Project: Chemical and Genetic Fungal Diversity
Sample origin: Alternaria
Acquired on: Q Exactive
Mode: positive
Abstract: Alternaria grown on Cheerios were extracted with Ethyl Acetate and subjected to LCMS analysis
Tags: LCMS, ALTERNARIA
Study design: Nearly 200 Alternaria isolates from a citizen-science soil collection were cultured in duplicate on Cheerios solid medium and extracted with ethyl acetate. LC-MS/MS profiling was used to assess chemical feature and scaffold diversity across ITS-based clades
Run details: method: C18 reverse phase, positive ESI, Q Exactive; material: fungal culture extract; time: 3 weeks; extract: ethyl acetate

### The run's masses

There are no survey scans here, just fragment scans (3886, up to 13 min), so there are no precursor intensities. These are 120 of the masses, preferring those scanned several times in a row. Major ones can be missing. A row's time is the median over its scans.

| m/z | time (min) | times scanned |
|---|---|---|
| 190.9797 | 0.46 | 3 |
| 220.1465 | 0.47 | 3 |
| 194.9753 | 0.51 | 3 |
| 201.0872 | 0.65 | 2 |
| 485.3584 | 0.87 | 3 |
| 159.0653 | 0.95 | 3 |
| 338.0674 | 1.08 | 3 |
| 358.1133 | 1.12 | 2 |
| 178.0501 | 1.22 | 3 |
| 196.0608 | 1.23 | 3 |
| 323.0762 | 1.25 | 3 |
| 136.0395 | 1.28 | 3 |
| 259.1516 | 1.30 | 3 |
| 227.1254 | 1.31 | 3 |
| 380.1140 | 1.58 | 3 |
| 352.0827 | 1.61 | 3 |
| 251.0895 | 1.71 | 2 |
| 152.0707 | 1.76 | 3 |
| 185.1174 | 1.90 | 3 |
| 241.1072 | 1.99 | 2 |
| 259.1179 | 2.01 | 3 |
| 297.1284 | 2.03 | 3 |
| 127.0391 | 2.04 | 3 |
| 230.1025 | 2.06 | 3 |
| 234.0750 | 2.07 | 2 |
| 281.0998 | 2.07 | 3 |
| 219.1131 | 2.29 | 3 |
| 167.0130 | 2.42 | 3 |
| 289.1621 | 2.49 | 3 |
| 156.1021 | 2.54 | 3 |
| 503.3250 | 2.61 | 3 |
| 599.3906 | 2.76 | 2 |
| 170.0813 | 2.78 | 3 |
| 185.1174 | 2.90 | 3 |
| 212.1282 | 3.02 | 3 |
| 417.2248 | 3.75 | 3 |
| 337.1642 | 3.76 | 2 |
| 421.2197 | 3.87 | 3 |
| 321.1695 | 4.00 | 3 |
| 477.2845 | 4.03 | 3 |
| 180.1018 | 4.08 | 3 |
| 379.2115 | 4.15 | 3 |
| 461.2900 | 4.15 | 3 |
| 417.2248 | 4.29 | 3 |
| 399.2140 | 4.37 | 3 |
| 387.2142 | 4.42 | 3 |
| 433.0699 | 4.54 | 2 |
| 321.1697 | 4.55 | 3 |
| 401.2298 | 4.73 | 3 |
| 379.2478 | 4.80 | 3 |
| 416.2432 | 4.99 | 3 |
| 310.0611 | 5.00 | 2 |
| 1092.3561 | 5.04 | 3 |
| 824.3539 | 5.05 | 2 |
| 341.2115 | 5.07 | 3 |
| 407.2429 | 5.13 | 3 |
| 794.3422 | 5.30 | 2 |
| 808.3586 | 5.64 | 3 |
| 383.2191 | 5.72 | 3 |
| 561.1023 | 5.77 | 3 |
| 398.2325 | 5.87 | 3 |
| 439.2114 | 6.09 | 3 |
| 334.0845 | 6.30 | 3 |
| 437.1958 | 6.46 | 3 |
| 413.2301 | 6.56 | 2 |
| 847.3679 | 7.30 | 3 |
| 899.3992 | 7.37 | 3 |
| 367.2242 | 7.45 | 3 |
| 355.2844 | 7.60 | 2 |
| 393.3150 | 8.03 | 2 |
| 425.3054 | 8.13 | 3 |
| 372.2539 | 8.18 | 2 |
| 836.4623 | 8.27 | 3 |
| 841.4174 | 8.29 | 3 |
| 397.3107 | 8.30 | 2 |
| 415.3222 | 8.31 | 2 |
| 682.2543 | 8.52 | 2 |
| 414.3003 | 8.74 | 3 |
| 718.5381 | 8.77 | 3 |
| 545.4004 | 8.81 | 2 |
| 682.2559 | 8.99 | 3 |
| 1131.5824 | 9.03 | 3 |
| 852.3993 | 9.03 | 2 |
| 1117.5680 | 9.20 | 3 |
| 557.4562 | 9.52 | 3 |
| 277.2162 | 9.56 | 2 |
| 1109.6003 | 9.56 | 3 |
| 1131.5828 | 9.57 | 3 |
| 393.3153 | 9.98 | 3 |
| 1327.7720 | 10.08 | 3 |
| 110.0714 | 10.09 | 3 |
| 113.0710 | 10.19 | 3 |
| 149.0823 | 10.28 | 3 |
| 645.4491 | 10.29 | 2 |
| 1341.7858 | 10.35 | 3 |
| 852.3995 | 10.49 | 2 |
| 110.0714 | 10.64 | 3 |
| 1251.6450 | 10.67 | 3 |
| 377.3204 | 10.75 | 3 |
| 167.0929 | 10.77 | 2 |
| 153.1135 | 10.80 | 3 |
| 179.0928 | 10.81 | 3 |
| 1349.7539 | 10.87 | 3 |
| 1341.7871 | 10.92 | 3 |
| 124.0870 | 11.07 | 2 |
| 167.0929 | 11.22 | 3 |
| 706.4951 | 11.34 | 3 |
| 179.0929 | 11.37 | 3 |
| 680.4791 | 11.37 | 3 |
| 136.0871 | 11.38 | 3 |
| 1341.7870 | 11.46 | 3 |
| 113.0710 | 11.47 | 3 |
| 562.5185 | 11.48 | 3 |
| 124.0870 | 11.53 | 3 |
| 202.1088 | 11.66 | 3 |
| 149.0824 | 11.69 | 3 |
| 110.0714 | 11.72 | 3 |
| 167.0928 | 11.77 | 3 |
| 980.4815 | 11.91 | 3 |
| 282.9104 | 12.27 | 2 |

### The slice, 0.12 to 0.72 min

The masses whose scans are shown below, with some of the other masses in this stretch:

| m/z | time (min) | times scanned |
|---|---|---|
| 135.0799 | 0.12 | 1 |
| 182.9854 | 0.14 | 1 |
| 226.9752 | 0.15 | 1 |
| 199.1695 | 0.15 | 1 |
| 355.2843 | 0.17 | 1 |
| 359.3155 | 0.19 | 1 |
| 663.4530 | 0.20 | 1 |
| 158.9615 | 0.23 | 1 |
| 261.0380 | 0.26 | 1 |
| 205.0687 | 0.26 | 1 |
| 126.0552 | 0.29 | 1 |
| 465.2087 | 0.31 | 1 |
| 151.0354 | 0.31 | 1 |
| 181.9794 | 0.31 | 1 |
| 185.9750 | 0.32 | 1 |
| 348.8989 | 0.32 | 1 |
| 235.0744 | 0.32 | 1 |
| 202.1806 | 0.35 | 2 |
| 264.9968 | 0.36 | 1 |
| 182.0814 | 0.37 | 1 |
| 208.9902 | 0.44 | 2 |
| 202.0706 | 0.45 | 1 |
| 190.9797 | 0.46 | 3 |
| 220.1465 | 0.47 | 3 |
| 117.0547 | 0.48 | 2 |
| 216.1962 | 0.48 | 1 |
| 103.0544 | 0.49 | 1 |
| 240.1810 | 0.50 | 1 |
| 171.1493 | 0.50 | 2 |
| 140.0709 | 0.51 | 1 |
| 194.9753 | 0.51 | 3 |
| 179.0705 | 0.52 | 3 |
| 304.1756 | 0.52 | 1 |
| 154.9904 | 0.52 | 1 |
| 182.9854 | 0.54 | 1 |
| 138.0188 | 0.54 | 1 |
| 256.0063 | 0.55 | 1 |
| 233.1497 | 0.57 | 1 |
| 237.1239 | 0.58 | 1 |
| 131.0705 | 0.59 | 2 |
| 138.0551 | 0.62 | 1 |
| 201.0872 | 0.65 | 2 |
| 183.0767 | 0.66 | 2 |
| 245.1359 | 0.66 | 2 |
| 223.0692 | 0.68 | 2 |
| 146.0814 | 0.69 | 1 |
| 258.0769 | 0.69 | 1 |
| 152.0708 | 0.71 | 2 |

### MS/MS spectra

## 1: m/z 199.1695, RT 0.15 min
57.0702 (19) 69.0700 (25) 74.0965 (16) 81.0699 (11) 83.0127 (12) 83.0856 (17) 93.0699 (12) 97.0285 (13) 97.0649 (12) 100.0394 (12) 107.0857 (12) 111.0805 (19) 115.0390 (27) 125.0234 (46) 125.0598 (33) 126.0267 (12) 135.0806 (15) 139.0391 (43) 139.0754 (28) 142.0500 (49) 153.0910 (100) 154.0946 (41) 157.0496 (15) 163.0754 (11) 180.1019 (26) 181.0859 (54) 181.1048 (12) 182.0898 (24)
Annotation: Ion formula C12H23O2+; adduct and structure open. A better scan would help confirm this.

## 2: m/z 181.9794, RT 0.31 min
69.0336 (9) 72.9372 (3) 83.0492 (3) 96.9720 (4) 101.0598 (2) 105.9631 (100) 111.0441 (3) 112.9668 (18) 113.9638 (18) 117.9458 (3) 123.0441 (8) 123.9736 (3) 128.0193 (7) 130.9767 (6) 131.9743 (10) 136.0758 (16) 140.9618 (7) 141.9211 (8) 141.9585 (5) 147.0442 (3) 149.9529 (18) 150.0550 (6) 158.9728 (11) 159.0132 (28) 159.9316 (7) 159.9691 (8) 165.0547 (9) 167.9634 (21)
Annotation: Likely inorganic or metal-containing ion.

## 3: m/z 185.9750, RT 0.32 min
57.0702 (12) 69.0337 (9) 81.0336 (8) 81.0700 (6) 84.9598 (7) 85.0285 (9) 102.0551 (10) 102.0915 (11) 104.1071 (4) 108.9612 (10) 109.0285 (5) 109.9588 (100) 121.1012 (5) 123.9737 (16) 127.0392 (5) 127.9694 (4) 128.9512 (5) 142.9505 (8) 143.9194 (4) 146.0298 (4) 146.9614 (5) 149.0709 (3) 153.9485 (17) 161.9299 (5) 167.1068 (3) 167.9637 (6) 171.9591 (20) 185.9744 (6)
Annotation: Precursor loses CH4O to 153.9485.

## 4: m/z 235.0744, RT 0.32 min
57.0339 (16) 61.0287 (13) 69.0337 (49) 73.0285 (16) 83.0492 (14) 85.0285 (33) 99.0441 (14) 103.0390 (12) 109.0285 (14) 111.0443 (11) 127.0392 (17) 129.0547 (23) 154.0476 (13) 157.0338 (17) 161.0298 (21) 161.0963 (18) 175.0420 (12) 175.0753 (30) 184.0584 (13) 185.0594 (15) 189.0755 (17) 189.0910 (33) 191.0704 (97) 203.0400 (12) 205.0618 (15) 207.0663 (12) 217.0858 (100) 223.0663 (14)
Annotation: By mass alone: 129.0547 C6H9O3+, 127.0392 C6H7O3+, 111.0443 C6H7O2+, 109.0285 C6H5O2+, 103.0390 C4H7O3+, 99.0441 C5H7O2+, 85.0285 C4H5O2+, 83.0492 C5H7O+, 73.0285 C3H5O2+, 69.0337 C4H5O+, 61.0287 C2H5O2+, 57.0339 C3H5O+.

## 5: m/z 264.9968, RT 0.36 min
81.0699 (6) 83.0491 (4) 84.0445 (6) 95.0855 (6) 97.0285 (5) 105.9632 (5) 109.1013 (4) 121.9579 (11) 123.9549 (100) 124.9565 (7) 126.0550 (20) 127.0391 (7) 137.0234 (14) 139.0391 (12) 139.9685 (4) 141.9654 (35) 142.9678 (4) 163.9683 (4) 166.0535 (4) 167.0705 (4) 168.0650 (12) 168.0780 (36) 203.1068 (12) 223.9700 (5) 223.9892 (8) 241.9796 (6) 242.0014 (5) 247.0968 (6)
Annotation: Unassigned.

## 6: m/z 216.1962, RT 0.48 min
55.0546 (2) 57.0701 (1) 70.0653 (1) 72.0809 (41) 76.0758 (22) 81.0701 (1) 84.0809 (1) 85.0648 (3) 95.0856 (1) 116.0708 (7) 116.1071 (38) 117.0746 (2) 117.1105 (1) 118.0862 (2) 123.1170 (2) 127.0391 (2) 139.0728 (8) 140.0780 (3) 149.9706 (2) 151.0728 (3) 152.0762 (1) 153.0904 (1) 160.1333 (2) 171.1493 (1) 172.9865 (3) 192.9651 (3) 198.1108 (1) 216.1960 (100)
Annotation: Ion C12H26NO2+, likely [M+H]+ of C12H25NO2; structure open. A better scan would help confirm this.
Fragment ions:
- 55.0546: C4H7+
- 72.0809: C4H10N+
- 76.0758: C3H10NO+
- 85.0648: C5H9O+
- 116.0708: C5H10NO2+
- 116.1071: C6H14NO+
- 118.0862: C5H12NO2+ loss of C7H14
- 123.1170: C9H15+
- 216.1960: precursor
Structure candidates, most likely first:
- 1-(2-hydroxypropyl)-2,2,6,6-tetramethylpiperidin-4-ol, CC(O)CN1C(C)(C)CC(O)CC1(C)C as [M+H]+: 0.13
- 1-(3-hydroxypropyl)-2,2,6,6-tetramethylpiperidin-4-ol, CC1(C)CC(O)CC(C)(C)N1CCCO as [M+H]+ (in silico): 0.08
- CC1(C)CC(O)CC(C)(C)[N+]1(C)CCO as [M]+: 0.03
- none of these: 0.76

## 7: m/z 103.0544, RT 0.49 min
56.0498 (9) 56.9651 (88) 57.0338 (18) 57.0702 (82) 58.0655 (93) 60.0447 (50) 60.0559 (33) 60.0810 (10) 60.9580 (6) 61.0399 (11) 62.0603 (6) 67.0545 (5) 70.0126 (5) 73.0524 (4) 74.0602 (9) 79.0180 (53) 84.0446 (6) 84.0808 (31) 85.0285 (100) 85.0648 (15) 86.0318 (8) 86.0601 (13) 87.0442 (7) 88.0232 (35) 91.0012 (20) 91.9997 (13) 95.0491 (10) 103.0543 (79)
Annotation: Not annotated.

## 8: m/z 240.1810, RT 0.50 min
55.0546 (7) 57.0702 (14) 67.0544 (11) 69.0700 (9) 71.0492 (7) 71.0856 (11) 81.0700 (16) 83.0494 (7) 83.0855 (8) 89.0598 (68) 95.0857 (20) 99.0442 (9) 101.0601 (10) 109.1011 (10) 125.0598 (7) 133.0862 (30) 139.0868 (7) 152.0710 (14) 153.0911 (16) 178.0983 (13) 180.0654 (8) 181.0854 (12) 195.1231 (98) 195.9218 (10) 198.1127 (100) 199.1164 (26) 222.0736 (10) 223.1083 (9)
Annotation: Ion C10H26NO5+, likely [M+NH4]+ of C10H22O5; structure open.
Fragment ions:
- 55.0546: C4H7+
- 57.0702: C4H9+
- 67.0544: C5H7+
- 69.0700: C5H9+
- 71.0492: C4H7O+
- 71.0856: C5H11+
- 81.0700: C6H9+
- 83.0494: C5H7O+
- 83.0855: C6H11+
- 89.0598: C4H9O2+
- 95.0857: C7H11+
- 99.0442: C5H7O2+
- 101.0601: C5H9O2+
- 109.1011: C8H13+
- 125.0598: C7H9O2+
- 195.1231: C8H19O5+ loss of C2H7N
Structure candidates for C10H22O5 [M+NH4]+, most likely first:
- 3,6,9,12-Tetraoxatetradecan-1-ol, CCOCCOCCOCCOCCO: 0.19
- none of these: 0.81

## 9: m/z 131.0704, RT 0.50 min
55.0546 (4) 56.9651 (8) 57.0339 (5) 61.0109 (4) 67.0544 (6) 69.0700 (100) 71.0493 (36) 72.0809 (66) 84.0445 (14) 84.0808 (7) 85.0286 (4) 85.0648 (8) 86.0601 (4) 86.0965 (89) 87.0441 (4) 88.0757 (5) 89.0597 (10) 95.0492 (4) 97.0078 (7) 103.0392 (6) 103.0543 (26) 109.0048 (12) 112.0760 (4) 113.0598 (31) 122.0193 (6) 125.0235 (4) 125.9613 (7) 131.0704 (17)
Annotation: Precursor loses H2O to 113.0598, C2H4O2 to 71.0493. By mass alone: 113.0598 C6H9O2+, 103.0392 C4H7O3+, 89.0597 C4H9O2+, 85.0648 C5H9O+, 84.0445 C4H6NO+, 71.0493 C4H7O+, 69.0700 C5H9+, 67.0544 C5H7+.

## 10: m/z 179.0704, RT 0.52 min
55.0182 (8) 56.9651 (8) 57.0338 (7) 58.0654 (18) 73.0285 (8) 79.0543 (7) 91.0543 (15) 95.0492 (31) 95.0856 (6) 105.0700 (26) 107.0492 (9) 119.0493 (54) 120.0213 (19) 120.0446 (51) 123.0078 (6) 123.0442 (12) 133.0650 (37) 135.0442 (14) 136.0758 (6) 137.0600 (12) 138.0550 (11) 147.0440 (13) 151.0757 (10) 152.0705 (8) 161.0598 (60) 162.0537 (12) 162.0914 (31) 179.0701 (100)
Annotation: Ion C10H11O3+, likely [M+H]+ of C10H10O3; structure open.
Fragment ions:
- 55.0182: C3H3O+
- 57.0338: C3H5O+
- 73.0285: C3H5O2+
- 79.0543: C6H7+
- 91.0543: C7H7+ loss of C3H4O3
- 95.0492: C6H7O+ loss of C4H4O2
- 95.0856: C7H11+ loss of C3O3
- 105.0700: C8H9+ loss of C2H2O3
- 107.0492: C7H7O+ loss of C3H4O2
- 119.0493: C8H7O+ loss of C2H4O2
- 120.0213: C7H4O2+•
- 123.0442: C7H7O2+ loss of C3H4O
- 133.0650: C9H9O+ loss of CH2O2
- 135.0442: C8H7O2+ loss of C2H4O
- 137.0600: C8H9O2+ loss of C2H2O
- 147.0440: C9H7O2+ loss of CH4O
- 151.0757: C9H11O2+ loss of CO
- 161.0598: C10H9O2+ loss of H2O
- 179.0701: precursor

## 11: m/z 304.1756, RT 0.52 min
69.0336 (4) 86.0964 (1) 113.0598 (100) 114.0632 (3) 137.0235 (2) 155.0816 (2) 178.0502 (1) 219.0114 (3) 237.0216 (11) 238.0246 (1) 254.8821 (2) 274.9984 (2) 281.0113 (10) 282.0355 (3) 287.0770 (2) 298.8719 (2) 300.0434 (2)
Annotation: [M+NH4]+ of C14H22O6; best candidate, uncertain: C=C(C)C(=O)OCCOCCOCCOC(=O)C(=C)C. Likely class: Carboxylic acids and derivatives.
Fragment ions:
- 113.0598: C6H9O2+
Structure candidates for C14H22O6 [M+NH4]+, most likely first:
- C=C(C)C(=O)OCCOCCOCCOC(=O)C(=C)C: 0.54
- C=C(C)C(=O)OC(C)OC(C)OC(C)OC(=O)C(=C)C: 0.04
- none of these: 0.42

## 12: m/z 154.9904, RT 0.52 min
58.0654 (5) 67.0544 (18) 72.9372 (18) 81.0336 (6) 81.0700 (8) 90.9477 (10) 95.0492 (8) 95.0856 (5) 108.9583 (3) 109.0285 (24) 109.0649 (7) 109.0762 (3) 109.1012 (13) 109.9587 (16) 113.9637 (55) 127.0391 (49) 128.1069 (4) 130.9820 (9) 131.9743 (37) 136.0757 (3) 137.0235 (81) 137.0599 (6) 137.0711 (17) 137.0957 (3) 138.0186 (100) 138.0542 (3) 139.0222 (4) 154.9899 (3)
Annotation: Likely iron adduct ion: FeC4H7N2O+.

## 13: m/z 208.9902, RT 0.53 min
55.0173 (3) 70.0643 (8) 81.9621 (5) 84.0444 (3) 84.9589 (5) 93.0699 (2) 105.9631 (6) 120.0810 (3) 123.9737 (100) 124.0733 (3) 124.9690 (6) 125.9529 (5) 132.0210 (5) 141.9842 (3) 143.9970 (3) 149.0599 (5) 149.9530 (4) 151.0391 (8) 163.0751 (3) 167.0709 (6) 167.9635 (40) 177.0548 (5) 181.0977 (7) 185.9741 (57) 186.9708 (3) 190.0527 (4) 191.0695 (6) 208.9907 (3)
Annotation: Likely inorganic or metal-containing ion.

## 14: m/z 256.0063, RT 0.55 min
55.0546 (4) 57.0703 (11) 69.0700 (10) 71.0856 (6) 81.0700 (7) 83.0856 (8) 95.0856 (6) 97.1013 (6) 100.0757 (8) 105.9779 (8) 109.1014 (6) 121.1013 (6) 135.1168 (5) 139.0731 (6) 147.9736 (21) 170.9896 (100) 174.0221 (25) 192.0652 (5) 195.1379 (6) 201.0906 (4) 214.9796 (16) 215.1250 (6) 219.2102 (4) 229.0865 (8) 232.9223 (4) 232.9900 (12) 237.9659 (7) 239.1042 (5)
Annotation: Not annotated.

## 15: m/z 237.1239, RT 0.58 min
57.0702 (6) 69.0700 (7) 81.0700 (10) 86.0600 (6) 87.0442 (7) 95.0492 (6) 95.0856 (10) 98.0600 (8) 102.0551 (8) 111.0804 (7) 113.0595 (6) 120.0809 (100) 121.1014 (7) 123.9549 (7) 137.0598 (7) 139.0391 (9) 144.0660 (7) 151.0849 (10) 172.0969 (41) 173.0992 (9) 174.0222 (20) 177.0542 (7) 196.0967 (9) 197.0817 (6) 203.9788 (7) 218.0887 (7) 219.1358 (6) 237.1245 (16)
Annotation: Ion C12H17N2O3+, likely [M+H]+ of C12H16N2O3; structure open. Likely class: Carboxylic acids and derivatives.
Fragment ions:
- 57.0702: C4H9+
- 69.0700: C5H9+
- 81.0700: C6H9+
- 86.0600: C4H8NO+
- 87.0442: C4H7O2+
- 95.0492: C6H7O+
- 95.0856: C7H11+
- 98.0600: C5H8NO+
- 102.0551: C4H8NO2+
- 111.0804: C7H11O+
- 113.0595: C6H9O2+
- 120.0809: C8H10N+
- 121.1014: C9H13+
- 137.0598: C8H9O2+
- 139.0391: C7H7O3+ loss of C5H10N2
- 144.0660: C6H10NO3+ loss of C6H7N
- 172.0969: C8H14NO3+ loss of C4H3N
- 177.0542: C10H9O3+ loss of C2H8N2
- 196.0967: C10H14NO3+ loss of C2H3N
- 237.1245: precursor

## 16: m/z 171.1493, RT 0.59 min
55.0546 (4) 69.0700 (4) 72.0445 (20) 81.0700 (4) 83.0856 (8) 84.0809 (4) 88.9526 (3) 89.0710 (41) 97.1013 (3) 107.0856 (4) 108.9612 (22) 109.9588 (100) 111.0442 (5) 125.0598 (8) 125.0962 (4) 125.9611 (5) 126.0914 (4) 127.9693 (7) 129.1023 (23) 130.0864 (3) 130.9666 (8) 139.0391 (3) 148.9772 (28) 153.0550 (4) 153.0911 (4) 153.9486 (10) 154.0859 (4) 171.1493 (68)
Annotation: Ion formula C9H19N2O+; adduct and structure open. A better scan would help confirm this.

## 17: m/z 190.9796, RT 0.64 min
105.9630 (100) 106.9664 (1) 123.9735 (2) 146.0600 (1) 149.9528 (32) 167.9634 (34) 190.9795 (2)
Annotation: Likely inorganic or metal-containing ion.

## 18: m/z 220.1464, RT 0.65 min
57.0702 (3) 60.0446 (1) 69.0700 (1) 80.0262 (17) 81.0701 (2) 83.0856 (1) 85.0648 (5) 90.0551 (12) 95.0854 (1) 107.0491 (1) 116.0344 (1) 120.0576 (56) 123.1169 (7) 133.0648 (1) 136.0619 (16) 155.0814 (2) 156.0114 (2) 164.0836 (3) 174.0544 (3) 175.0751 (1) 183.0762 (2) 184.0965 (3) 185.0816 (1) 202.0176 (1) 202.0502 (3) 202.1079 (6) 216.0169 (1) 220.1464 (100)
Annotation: Ion C11H23ClNO+, likely [M+H]+ of C11H22ClNO; structure open.
Fragment ions:
- 57.0702: C4H9+
- 80.0262: C2H7ClN+
- 85.0648: C5H9O+
- 120.0576: C5H11ClN+
- 123.1169: C9H15+
- 164.0836: C7H15ClNO+ loss of C4H8
- 220.1464: precursor
Structure candidates for C11H22ClNO [M+H]+, most likely first:
- CC1(C)CC(O)CC(C)(C)N1CCCl (in silico): 0.18
- none of these: 0.82

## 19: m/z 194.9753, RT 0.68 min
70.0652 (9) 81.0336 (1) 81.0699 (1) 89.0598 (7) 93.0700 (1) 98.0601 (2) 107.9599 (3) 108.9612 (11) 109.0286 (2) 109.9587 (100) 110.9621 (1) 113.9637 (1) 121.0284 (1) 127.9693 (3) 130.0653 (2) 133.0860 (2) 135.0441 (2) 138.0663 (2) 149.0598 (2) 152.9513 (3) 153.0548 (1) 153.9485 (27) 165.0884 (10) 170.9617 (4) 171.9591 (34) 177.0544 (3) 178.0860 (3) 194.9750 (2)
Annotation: Likely inorganic or metal-containing ion.

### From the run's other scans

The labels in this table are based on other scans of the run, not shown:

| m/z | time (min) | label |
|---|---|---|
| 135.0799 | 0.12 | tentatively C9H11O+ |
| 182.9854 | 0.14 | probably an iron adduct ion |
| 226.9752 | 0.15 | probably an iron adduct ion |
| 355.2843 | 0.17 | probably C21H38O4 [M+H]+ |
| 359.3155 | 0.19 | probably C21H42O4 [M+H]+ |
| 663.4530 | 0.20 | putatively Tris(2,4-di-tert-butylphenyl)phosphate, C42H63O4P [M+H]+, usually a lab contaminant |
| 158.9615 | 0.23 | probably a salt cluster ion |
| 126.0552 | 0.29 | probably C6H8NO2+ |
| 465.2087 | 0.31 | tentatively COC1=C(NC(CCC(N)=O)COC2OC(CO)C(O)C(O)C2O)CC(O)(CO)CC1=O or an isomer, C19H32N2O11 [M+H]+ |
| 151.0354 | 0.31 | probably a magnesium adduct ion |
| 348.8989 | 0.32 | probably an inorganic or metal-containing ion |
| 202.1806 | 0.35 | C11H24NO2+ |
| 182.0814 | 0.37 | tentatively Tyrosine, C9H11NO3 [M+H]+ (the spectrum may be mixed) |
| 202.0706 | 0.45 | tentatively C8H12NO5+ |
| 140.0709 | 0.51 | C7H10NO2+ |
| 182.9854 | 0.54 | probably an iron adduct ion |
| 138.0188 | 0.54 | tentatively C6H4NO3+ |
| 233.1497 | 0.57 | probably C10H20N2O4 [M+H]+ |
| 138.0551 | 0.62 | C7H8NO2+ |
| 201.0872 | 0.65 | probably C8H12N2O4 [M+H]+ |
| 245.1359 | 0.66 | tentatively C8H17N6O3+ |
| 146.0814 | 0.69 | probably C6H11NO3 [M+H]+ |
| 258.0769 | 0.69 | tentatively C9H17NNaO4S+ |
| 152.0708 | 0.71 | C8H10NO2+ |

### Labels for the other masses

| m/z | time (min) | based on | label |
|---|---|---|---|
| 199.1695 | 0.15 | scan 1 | probably C12H23O2+ |
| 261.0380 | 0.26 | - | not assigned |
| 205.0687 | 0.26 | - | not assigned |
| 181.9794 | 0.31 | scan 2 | probably an inorganic or metal-containing ion |
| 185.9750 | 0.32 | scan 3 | not assigned |
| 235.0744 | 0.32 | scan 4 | not assigned |
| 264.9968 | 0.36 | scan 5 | not assigned |
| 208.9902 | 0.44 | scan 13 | probably an inorganic or metal-containing ion |
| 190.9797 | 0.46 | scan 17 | probably an inorganic or metal-containing ion |
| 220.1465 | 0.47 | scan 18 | probably C11H22ClNO [M+H]+ |
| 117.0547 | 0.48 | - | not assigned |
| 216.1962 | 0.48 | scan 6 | probably C12H25NO2 [M+H]+ |
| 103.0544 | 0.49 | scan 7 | not assigned |
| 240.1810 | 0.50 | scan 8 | probably C10H22O5 [M+NH4]+ |
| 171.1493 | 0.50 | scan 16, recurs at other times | probably C9H19N2O+ (perhaps background, or a peak's tail) |
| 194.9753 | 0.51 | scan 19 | probably an inorganic or metal-containing ion |
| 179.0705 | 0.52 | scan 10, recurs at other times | probably C10H10O3 [M+H]+ (perhaps background, or a peak's tail) |
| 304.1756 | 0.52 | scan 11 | tentatively C=C(C)C(=O)OCCOCCOCCOC(=O)C(=C)C, C14H22O6 [M+NH4]+, usually a lab contaminant |
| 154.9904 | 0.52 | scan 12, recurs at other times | probably an iron adduct ion (perhaps background, or a peak's tail) |
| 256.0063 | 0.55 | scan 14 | not assigned |
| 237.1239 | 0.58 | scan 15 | probably C12H16N2O3 [M+H]+ |
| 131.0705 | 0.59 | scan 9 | not assigned |
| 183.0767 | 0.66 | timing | probably [M+H-H2O]+ of the molecule that gives 201.0872 (C8H12N2O4) |
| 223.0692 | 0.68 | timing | probably [M+Na]+ of the molecule that gives 201.0872 (C8H12N2O4) |

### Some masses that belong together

- At 0.65 min, 3 masses probably come from one molecule, C8H12N2O4: 201.0872 [M+H]+, 223.0692 [M+Na]+ and 183.0767 [M+H-H2O]+.